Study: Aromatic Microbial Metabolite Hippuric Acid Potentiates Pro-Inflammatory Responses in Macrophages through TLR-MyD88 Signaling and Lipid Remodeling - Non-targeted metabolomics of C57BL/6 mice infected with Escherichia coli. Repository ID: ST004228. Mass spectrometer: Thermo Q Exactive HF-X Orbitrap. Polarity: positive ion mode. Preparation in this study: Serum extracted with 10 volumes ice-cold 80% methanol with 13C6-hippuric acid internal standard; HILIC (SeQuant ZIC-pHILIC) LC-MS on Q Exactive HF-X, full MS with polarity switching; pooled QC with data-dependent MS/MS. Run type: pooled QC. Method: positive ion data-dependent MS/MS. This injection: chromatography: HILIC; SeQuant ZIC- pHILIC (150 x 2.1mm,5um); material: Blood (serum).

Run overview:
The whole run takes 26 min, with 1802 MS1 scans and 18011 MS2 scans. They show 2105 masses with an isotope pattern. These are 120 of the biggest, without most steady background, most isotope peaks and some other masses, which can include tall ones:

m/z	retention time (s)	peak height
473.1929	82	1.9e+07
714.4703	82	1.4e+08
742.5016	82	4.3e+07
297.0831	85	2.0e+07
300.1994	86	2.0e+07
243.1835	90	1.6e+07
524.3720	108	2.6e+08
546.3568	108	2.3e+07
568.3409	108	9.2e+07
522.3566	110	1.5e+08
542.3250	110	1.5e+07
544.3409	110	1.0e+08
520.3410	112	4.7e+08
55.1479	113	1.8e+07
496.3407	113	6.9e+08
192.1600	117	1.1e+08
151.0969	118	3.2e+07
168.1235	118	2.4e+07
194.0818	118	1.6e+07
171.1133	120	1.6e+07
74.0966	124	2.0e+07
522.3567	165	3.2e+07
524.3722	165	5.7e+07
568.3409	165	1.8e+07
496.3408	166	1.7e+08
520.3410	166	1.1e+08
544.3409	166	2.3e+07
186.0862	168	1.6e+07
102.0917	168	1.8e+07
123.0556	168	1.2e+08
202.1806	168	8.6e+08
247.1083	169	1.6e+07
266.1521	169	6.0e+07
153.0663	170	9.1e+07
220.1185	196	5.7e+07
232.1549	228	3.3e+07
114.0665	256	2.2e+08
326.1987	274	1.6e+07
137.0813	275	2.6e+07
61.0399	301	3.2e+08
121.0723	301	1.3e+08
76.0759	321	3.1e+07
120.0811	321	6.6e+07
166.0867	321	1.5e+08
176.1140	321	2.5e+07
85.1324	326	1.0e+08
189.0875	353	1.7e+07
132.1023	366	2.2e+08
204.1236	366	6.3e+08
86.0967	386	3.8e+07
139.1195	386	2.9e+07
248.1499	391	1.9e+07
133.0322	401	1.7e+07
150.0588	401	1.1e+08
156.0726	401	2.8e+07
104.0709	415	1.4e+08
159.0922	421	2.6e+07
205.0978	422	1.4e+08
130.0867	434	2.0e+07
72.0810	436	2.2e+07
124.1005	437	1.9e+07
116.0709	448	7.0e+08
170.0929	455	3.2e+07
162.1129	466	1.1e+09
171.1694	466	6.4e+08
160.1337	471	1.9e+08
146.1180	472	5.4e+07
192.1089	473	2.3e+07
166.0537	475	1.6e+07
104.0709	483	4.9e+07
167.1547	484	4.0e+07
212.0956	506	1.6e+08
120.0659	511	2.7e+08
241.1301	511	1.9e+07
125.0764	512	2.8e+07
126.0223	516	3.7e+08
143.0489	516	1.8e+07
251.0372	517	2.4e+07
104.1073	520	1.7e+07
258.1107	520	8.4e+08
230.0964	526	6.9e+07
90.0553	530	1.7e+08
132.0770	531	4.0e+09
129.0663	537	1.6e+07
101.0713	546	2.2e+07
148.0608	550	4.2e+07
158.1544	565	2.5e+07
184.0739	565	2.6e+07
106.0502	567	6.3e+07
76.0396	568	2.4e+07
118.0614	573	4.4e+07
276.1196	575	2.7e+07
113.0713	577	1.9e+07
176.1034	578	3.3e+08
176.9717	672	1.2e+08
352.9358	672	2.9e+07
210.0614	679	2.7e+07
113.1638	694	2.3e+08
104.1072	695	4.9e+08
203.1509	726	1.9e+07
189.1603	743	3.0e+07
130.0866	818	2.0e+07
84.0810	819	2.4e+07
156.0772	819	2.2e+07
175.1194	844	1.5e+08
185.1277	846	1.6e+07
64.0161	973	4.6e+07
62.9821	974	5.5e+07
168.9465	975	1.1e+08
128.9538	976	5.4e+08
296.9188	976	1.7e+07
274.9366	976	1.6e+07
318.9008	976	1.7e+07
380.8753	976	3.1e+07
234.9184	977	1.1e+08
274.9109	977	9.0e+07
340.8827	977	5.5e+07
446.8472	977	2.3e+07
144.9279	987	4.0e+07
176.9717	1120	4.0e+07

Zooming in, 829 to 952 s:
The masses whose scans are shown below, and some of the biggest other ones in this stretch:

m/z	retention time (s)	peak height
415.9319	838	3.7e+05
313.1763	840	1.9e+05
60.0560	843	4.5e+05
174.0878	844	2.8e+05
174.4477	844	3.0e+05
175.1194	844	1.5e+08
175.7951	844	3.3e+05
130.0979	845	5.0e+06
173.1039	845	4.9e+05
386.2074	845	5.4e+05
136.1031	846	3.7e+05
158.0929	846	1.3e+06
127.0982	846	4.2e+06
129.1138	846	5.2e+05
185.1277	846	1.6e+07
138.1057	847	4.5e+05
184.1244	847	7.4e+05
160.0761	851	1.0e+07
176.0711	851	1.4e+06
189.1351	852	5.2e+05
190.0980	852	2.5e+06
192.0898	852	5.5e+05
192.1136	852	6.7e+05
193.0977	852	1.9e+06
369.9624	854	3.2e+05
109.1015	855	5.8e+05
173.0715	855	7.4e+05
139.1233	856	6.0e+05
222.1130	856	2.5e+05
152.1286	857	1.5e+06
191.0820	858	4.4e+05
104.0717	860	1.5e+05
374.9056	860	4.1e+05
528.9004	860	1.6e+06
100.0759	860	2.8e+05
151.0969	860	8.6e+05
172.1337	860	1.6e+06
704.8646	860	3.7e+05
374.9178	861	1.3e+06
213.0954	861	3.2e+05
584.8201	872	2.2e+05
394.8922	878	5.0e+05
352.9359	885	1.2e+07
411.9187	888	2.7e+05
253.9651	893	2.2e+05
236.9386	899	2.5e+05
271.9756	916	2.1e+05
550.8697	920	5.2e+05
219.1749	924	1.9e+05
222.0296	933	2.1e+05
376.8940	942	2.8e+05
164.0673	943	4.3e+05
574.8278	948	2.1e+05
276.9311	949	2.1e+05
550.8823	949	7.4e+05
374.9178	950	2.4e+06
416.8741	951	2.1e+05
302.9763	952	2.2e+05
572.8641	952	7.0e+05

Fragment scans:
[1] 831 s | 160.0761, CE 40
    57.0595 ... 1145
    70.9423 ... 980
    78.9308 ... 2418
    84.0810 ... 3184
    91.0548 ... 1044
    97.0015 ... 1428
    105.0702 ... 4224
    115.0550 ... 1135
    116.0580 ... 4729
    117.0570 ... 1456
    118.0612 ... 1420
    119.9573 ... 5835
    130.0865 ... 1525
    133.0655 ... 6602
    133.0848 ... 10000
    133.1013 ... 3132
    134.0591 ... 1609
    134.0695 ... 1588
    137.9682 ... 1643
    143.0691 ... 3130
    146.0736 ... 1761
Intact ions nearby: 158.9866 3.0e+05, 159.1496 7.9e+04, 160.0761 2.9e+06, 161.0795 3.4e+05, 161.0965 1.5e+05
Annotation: Ion formula probably C10H10NO+. Much of the strong signal is not assigned to this ion.

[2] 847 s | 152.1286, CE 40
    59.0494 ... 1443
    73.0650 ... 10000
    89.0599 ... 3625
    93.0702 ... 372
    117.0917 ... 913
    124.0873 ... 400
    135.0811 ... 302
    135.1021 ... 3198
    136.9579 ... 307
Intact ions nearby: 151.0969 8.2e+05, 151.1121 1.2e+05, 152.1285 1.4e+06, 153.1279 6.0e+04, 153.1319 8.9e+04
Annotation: C6H18NO3+; most likely C6H14O3 as [M+NH4]+. No structure assigned. Confidence 0.97. Likely class: Organooxygen compounds.
Chance of each structure for C6H14O3 [M+NH4]+: 2-(2-Ethoxyethoxy)ethanol, CCOCCOCCO 0.60 | none of these 0.40
Peaks: 135.1021 C6H15O3+ (NH3 lost) | 117.0917 C6H13O2+ (H2O + NH3 lost) | 89.0599 C4H9O2+ | 73.0650 C4H9O+ | 59.0494 C3H7O+

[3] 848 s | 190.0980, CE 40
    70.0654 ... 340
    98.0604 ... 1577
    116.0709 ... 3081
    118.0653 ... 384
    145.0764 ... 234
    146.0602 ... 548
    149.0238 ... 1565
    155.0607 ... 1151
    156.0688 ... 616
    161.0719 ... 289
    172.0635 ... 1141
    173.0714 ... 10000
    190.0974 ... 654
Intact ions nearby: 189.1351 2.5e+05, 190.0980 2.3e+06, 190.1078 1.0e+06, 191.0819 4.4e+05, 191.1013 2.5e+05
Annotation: C10H12N3O+; most likely C10H11N3O as [M+H]+. No structure assigned. Confidence 0.72.
Peaks: 190.0974 precursor | 173.0714 C10H9N2O+ (NH3 lost) | 172.0635 C10H8N2O+• | 155.0607 C10H7N2+ (H2O + NH3 lost) | 146.0602 C9H8NO+ (CH4N2 lost) | 98.0604 C5H8NO+ (C5H4N2 lost)

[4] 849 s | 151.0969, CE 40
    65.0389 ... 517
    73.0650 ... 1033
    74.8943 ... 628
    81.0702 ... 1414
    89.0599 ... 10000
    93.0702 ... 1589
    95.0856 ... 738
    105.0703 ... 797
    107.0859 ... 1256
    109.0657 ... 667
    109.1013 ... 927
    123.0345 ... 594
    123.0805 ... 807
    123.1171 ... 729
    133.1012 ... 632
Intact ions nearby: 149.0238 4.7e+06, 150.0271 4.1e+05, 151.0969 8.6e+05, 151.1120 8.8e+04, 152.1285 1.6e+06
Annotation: C6H15O4+; most likely C6H14O4 as [M+H]+. No structure assigned. Confidence 1.00. Likely class: Organooxygen compounds.
Chance of each structure for C6H14O4 [M+H]+: Triethylene glycol, OCCOCCOCCO 0.52 | none of these 0.48
Peaks: 89.0599 C4H9O2+ (C2H6O2 lost) | 73.0650 C4H9O+ (C2H6O3 lost) | 65.0389 C5H5+

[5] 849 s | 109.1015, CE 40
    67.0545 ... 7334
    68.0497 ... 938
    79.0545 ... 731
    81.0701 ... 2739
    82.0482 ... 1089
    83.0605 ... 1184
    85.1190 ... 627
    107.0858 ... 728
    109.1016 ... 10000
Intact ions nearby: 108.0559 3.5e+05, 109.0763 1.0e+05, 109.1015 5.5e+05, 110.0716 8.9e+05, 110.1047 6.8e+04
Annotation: Ion formula C8H13+; adduct and structure open. Confidence 1.00.
Peaks: 109.1016 precursor | 81.0701 C6H9+ (C2H4 lost) | 79.0545 C6H7+ (C2H6 lost) | 67.0545 C5H7+ (C3H6 lost)

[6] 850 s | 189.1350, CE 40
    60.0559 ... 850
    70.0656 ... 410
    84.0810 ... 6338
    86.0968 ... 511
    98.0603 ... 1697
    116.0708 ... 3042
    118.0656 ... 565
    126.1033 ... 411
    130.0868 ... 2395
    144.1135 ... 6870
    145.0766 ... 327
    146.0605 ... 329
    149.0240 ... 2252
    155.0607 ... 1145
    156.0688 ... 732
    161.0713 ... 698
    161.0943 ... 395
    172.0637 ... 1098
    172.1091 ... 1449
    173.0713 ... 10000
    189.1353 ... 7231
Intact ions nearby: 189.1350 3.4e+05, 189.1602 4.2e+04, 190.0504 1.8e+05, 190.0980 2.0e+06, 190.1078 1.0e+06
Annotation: Ion formula C7H17N4O2+; adduct and structure open. Confidence 1.00. Likely class: Carboxylic acids and derivatives.
Peaks: 189.1353 precursor | 172.1091 C7H14N3O2+ (NH3 lost) | 144.1135 C6H14N3O+ (CH3NO lost) | 130.0868 C6H12NO2+ (CH5N3 lost) | 126.1033 C6H12N3+ (CH5NO2 lost) | 116.0708 C5H10NO2+ (C2H7N3 lost) | 98.0603 C5H8NO+ (C2H9N3O lost) | 86.0968 C5H12N+ | 84.0810 C5H10N+ | 70.0656 C4H8N+

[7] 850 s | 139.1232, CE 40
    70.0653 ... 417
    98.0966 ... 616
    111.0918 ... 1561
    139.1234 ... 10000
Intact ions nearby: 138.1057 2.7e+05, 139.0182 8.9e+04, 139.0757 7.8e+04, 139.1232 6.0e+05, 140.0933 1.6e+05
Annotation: Ion formula C8H15N2+; adduct and structure open. Confidence 1.00.
Peaks: 139.1234 precursor | 111.0918 C6H11N2+ (C2H4 lost) | 98.0966 C6H12N+ (C2H3N lost) | 70.0653 C4H8N+ (C4H7N lost)

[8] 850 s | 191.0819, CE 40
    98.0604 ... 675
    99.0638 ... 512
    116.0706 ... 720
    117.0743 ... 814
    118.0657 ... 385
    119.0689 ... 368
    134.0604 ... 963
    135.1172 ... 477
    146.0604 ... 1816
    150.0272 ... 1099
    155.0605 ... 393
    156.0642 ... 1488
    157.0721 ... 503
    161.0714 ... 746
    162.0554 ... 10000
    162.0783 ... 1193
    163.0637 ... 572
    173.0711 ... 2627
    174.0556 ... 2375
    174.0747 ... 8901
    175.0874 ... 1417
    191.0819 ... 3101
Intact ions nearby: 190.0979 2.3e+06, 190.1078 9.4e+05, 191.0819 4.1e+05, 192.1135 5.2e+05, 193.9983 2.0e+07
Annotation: Ion formula C10H11N2O2+; adduct and structure open. Confidence 1.00.
Peaks: 191.0819 precursor | 174.0556 C10H8NO2+ (NH3 lost) | 173.0711 C10H9N2O+ (H2O lost) | 162.0783 C9H10N2O+• | 162.0554 C9H8NO2+ (CH3N lost) | 161.0714 C9H9N2O+ (CH2O lost) | 146.0604 C9H8NO+ (CH3NO lost) | 134.0604 C8H8NO+ (C2H3NO lost) | 98.0604 C5H8NO+ (C5H3NO lost)

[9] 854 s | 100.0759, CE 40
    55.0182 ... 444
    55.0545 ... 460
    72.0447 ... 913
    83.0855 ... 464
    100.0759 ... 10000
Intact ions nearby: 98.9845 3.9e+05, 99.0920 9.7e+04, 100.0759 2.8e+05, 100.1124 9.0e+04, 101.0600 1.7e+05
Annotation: C5H10NO+; most likely C5H9NO as [M+H]+. No structure assigned. Confidence 0.78.
Chance of each structure for C5H9NO [M+H]+: Butyl isocyanate, CCCCN=C=O 0.41 | 6-oxabicyclo[3.1.0]hexan-3-amine, NC1CC2OC2C1 0.03 | none of these 0.56
Peaks: 100.0759 precursor | 72.0447 C3H6NO+ (C2H4 lost) | 55.0545 C4H7+ (CH3NO lost) | 55.0182 C3H3O+ (C2H7N lost)

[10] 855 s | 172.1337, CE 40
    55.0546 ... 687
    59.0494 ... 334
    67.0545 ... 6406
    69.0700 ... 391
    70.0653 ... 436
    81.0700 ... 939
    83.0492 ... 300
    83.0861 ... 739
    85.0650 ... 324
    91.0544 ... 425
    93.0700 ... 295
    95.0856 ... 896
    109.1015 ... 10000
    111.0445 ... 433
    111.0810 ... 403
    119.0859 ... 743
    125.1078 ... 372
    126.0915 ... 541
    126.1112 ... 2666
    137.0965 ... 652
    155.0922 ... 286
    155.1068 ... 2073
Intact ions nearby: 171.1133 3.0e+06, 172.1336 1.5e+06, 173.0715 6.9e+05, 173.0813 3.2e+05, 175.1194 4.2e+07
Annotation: Ion formula C9H18NO2+; adduct and structure open. Confidence 1.00.
Peaks: 155.1068 C9H15O2+ (NH3 lost) | 137.0965 C9H13O+ (H2O + NH3 lost) | 119.0859 C9H11+ (2 H2O + NH3 lost) | 111.0810 C7H11O+ (C2H7NO lost) | 109.1015 C8H13+ (CH5NO2 lost) | 95.0856 C7H11+ (C2H7NO2 lost) | 91.0544 C7H7+ | 83.0861 C6H11+ (C3H7NO2 lost) | 81.0700 C6H9+ (C3H9NO2 lost) | 67.0545 C5H7+ | 55.0546 C4H7+

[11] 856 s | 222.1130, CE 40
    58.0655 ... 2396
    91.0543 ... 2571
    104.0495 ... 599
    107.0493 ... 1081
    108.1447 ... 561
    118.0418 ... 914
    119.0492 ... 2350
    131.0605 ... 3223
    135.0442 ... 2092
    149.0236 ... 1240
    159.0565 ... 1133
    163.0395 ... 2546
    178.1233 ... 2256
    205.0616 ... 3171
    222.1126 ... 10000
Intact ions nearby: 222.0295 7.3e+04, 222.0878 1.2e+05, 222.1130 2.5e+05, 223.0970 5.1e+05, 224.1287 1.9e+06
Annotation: C12H16NO3+; most likely C12H16NO3 as [M]+. No structure assigned. Confidence 0.73.
Chance of each structure for C12H16NO3 [M]+: C[N+](C)(C)CC(=O)c1ccc(C(=O)O)cc1 (in silico) 0.20 | none of these 0.80
Peaks: 222.1126 precursor | 178.1233 C11H16NO+ (CO2 lost) | 163.0395 C9H7O3+ (C3H9N lost) | 149.0236 C8H5O3+ (C4H11N lost) | 135.0442 C8H7O2+ (C4H9NO lost) | 119.0492 C8H7O+ | 118.0418 C8H6O+• | 107.0493 C7H7O+ | 104.0495 C7H6N+ | 91.0543 C7H7+ | 58.0655 C3H8N+

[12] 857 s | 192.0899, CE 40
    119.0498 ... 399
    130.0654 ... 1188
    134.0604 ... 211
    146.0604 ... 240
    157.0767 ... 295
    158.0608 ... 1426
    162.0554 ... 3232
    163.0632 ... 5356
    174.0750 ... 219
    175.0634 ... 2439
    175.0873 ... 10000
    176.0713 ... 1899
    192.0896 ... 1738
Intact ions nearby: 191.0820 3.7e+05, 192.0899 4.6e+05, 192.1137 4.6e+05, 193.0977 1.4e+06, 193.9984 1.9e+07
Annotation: Likely calcium adduct ion: CaC4H16N4O2+. Confidence 0.66. The spectrum may be mixed.

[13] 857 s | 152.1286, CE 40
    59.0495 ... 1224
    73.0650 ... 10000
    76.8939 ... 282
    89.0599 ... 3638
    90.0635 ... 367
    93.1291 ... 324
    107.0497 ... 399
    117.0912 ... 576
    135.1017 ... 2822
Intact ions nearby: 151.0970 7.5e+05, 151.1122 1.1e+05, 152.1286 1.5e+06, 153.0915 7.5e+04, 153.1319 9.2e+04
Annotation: C6H18NO3+; most likely C6H14O3 as [M+NH4]+. No structure assigned. Confidence 0.97. Likely class: Organooxygen compounds.
Chance of each structure for C6H14O3 [M+NH4]+: 2-(2-Ethoxyethoxy)ethanol, CCOCCOCCO 0.60 | none of these 0.40
Peaks: 135.1017 C6H15O3+ (NH3 lost) | 117.0912 C6H13O2+ (H2O + NH3 lost) | 89.0599 C4H9O2+ | 73.0650 C4H9O+ | 59.0495 C3H7O+

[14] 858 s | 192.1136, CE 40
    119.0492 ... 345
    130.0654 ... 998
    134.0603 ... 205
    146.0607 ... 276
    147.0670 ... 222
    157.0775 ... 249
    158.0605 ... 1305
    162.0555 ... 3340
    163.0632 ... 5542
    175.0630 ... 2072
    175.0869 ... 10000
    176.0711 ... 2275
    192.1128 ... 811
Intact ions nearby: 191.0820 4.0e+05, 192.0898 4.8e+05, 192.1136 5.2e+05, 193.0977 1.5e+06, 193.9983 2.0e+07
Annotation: C10H14N3O+; most likely C10H13N3O as [M+H]+. No structure assigned. Much of the strong signal is not assigned to this ion. The spectrum may be mixed.

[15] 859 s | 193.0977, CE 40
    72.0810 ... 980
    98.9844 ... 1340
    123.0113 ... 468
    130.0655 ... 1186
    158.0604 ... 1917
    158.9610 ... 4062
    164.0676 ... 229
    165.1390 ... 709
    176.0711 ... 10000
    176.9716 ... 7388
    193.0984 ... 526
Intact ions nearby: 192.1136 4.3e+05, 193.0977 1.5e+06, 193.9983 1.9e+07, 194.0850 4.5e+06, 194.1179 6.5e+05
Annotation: Ion formula probably C10H13N2O2+. Confidence 0.51.
Chance of each structure for C10H12N2O2 [M+H]+: 5,6-Dihydroxytryptamine, NCCc1c[nH]c2cc(O)c(O)cc12 0.12 | 5,7-Dihydroxytryptamine, NCCc1c[nH]c2c(O)cc(O)cc12 0.05 | 6,7-Dihydroxytryptamine, NCCc1c[nH]c2c(O)c(O)ccc12 0.04 | 4,5-Dihydroxytryptamine, NCCc1c[nH]c2ccc(O)c(O)c12 0.03 | none of these 0.76
Peaks: 193.0984 precursor | 176.0711 C10H10NO2+ (NH3 lost) | 158.0604 C10H8NO+ (H2O + NH3 lost) | 130.0655 C9H8N+ (CH5NO2 lost) | 72.0810 C4H10N+

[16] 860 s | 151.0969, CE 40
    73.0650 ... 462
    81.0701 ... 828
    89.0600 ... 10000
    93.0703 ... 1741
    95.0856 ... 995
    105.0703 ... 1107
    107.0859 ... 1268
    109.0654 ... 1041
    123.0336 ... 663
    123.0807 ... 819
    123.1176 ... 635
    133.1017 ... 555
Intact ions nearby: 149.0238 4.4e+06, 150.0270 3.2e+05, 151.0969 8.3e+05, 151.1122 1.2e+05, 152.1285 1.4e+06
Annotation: C6H15O4+; most likely C6H14O4 as [M+H]+. No structure assigned. Confidence 1.00. Likely class: Organooxygen compounds.
Chance of each structure for C6H14O4 [M+H]+: Triethylene glycol, OCCOCCOCCO 0.52 | none of these 0.48
Peaks: 89.0600 C4H9O2+ (C2H6O2 lost) | 73.0650 C4H9O+ (C2H6O3 lost)

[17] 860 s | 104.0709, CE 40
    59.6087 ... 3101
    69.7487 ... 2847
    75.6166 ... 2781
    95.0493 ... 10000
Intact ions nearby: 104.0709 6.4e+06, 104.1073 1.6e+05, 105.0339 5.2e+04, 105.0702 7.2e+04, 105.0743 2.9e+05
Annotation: Ion formula probably C4H10NO2+. This scan alone may not settle the call. Much of the strong signal is not assigned to this ion.

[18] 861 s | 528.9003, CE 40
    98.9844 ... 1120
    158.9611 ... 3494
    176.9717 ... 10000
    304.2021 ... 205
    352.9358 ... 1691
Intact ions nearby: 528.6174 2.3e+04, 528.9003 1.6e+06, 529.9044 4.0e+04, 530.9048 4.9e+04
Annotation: Reads as inorganic or metal-containing ion. Confidence 0.80.

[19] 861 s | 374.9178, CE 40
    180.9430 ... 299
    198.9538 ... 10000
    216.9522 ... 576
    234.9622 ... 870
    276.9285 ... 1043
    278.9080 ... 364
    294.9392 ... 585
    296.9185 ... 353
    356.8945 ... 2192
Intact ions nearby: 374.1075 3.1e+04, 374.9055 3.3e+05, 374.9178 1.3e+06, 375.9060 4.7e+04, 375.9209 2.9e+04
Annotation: Reads as inorganic or metal-containing ion. Confidence 0.80.

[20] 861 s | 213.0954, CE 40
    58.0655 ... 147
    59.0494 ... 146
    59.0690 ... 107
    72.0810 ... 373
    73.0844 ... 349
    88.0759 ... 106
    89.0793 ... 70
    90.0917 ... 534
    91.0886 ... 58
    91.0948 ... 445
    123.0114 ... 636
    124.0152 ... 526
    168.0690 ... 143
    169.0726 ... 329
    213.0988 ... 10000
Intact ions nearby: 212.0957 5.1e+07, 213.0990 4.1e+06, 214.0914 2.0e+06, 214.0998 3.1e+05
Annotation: By mass alone: 90.0917 C4H12NO+, 88.0759 C4H10NO+, 59.0494 C3H7O+, 58.0655 C3H8N+. The spectrum may be mixed.

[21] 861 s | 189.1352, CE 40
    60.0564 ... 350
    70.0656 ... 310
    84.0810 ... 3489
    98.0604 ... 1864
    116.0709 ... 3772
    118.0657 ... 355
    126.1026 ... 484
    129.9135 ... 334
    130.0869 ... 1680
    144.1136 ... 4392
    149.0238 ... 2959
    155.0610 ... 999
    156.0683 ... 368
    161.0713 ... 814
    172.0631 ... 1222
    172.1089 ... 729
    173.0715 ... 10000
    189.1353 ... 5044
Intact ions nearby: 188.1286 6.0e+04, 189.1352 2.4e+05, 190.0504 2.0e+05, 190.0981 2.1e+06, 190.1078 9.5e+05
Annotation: C7H17N4O2+; most likely C7H16N4O2 as [M+H]+. No structure assigned. Confidence 0.99. Likely class: Carboxylic acids and derivatives.
Chance of each structure for C7H16N4O2 [M+H]+: Homoarginine, N=C(N)NCCCCC(N)C(=O)O 0.17 | 3-methyl arginine, CC(CCN=C(N)N)C(N)C(=O)O 0.06 | none of these 0.77
Peaks: 189.1353 precursor | 172.1089 C7H14N3O2+ (NH3 lost) | 144.1136 C6H14N3O+ (CH3NO lost) | 130.0869 C6H12NO2+ (CH5N3 lost) | 126.1026 C6H12N3+ (CH5NO2 lost) | 116.0709 C5H10NO2+ (C2H7N3 lost) | 98.0604 C5H8NO+ (C2H9N3O lost) | 84.0810 C5H10N+

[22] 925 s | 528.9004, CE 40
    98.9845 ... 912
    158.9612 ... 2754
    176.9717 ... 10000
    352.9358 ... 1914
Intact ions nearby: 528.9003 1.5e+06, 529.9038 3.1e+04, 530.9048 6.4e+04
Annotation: Reads as inorganic or metal-containing ion. Confidence 0.80.

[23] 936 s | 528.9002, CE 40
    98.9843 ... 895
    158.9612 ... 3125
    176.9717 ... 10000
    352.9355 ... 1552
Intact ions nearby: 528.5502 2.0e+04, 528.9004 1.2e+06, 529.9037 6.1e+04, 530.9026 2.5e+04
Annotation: Reads as inorganic or metal-containing ion. Confidence 0.80.

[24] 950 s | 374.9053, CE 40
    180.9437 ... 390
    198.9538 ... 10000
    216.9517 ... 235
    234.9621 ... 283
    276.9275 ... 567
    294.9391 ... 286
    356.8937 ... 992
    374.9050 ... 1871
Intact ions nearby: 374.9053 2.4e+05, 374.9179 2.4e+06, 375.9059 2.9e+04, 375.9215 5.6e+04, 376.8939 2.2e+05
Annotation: Reads as inorganic or metal-containing ion. Confidence 0.80. The spectrum may be mixed.

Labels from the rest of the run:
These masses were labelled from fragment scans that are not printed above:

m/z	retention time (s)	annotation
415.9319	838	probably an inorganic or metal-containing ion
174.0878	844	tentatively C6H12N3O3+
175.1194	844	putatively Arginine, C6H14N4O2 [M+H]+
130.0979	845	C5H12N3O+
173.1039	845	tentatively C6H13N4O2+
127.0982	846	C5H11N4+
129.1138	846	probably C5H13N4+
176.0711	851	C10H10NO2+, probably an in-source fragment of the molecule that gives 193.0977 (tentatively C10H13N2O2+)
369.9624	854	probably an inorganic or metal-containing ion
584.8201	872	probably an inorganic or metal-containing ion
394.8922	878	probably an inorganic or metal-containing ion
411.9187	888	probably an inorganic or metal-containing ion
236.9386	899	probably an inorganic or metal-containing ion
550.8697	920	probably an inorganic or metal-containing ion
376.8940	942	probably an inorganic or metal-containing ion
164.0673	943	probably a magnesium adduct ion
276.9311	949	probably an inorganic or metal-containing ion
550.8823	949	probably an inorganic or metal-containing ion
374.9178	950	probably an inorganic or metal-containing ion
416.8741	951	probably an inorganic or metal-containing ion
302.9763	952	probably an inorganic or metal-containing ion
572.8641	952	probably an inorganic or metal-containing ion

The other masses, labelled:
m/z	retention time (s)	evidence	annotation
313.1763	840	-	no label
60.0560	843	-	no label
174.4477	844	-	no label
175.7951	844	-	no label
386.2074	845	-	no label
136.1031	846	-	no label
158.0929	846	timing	probably [M+H-NH3]+ of the molecule that gives 175.1194 (putatively Arginine)
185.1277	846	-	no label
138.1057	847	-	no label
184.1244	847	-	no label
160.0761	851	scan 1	tentatively C10H10NO+ (the spectrum may be mixed)
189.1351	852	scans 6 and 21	probably C7H16N4O2 [M+H]+
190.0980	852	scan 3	probably C10H11N3O [M+H]+
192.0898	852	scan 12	probably a calcium adduct ion
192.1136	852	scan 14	probably C10H13N3O [M+H]+ (the spectrum may be mixed)
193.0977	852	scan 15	tentatively C10H13N2O2+
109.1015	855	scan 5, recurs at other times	C8H13+ (perhaps background, or a peak's tail)
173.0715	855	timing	probably [M+H-NH3]+ of the molecule that gives 190.0980 (C10H11N3O)
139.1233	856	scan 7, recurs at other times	C8H15N2+ (perhaps background, or a peak's tail)
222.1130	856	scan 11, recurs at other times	probably C12H16NO3 [M]+ (perhaps background, or a peak's tail)
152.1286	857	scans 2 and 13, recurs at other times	probably C6H14O3 [M+NH4]+ (perhaps background, or a peak's tail)
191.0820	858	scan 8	C10H11N2O2+
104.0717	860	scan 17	tentatively C4H10NO2+ (the spectrum may be mixed)
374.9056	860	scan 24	probably an inorganic or metal-containing ion
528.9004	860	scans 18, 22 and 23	probably an inorganic or metal-containing ion
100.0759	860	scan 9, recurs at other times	probably C5H9NO [M+H]+ (perhaps background, or a peak's tail)
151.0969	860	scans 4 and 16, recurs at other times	probably C6H14O4 [M+H]+ (perhaps background, or a peak's tail)
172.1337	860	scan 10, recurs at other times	C9H18NO2+ (perhaps background, or a peak's tail)
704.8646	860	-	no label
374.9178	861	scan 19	probably an inorganic or metal-containing ion
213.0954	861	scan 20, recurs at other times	no label (perhaps background, or a peak's tail)
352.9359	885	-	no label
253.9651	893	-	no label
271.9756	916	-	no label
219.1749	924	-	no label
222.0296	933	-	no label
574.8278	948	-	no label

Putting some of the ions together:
- At 844 s, 2 masses probably come from one molecule, putatively Arginine (C6H14N4O2): 175.1194 [M+H]+ and 158.0929 [M+H-NH3]+.
- At 852 s, 2 masses probably come from one molecule, C10H11N3O: 190.0980 [M+H]+ and 173.0715 [M+H-NH3]+.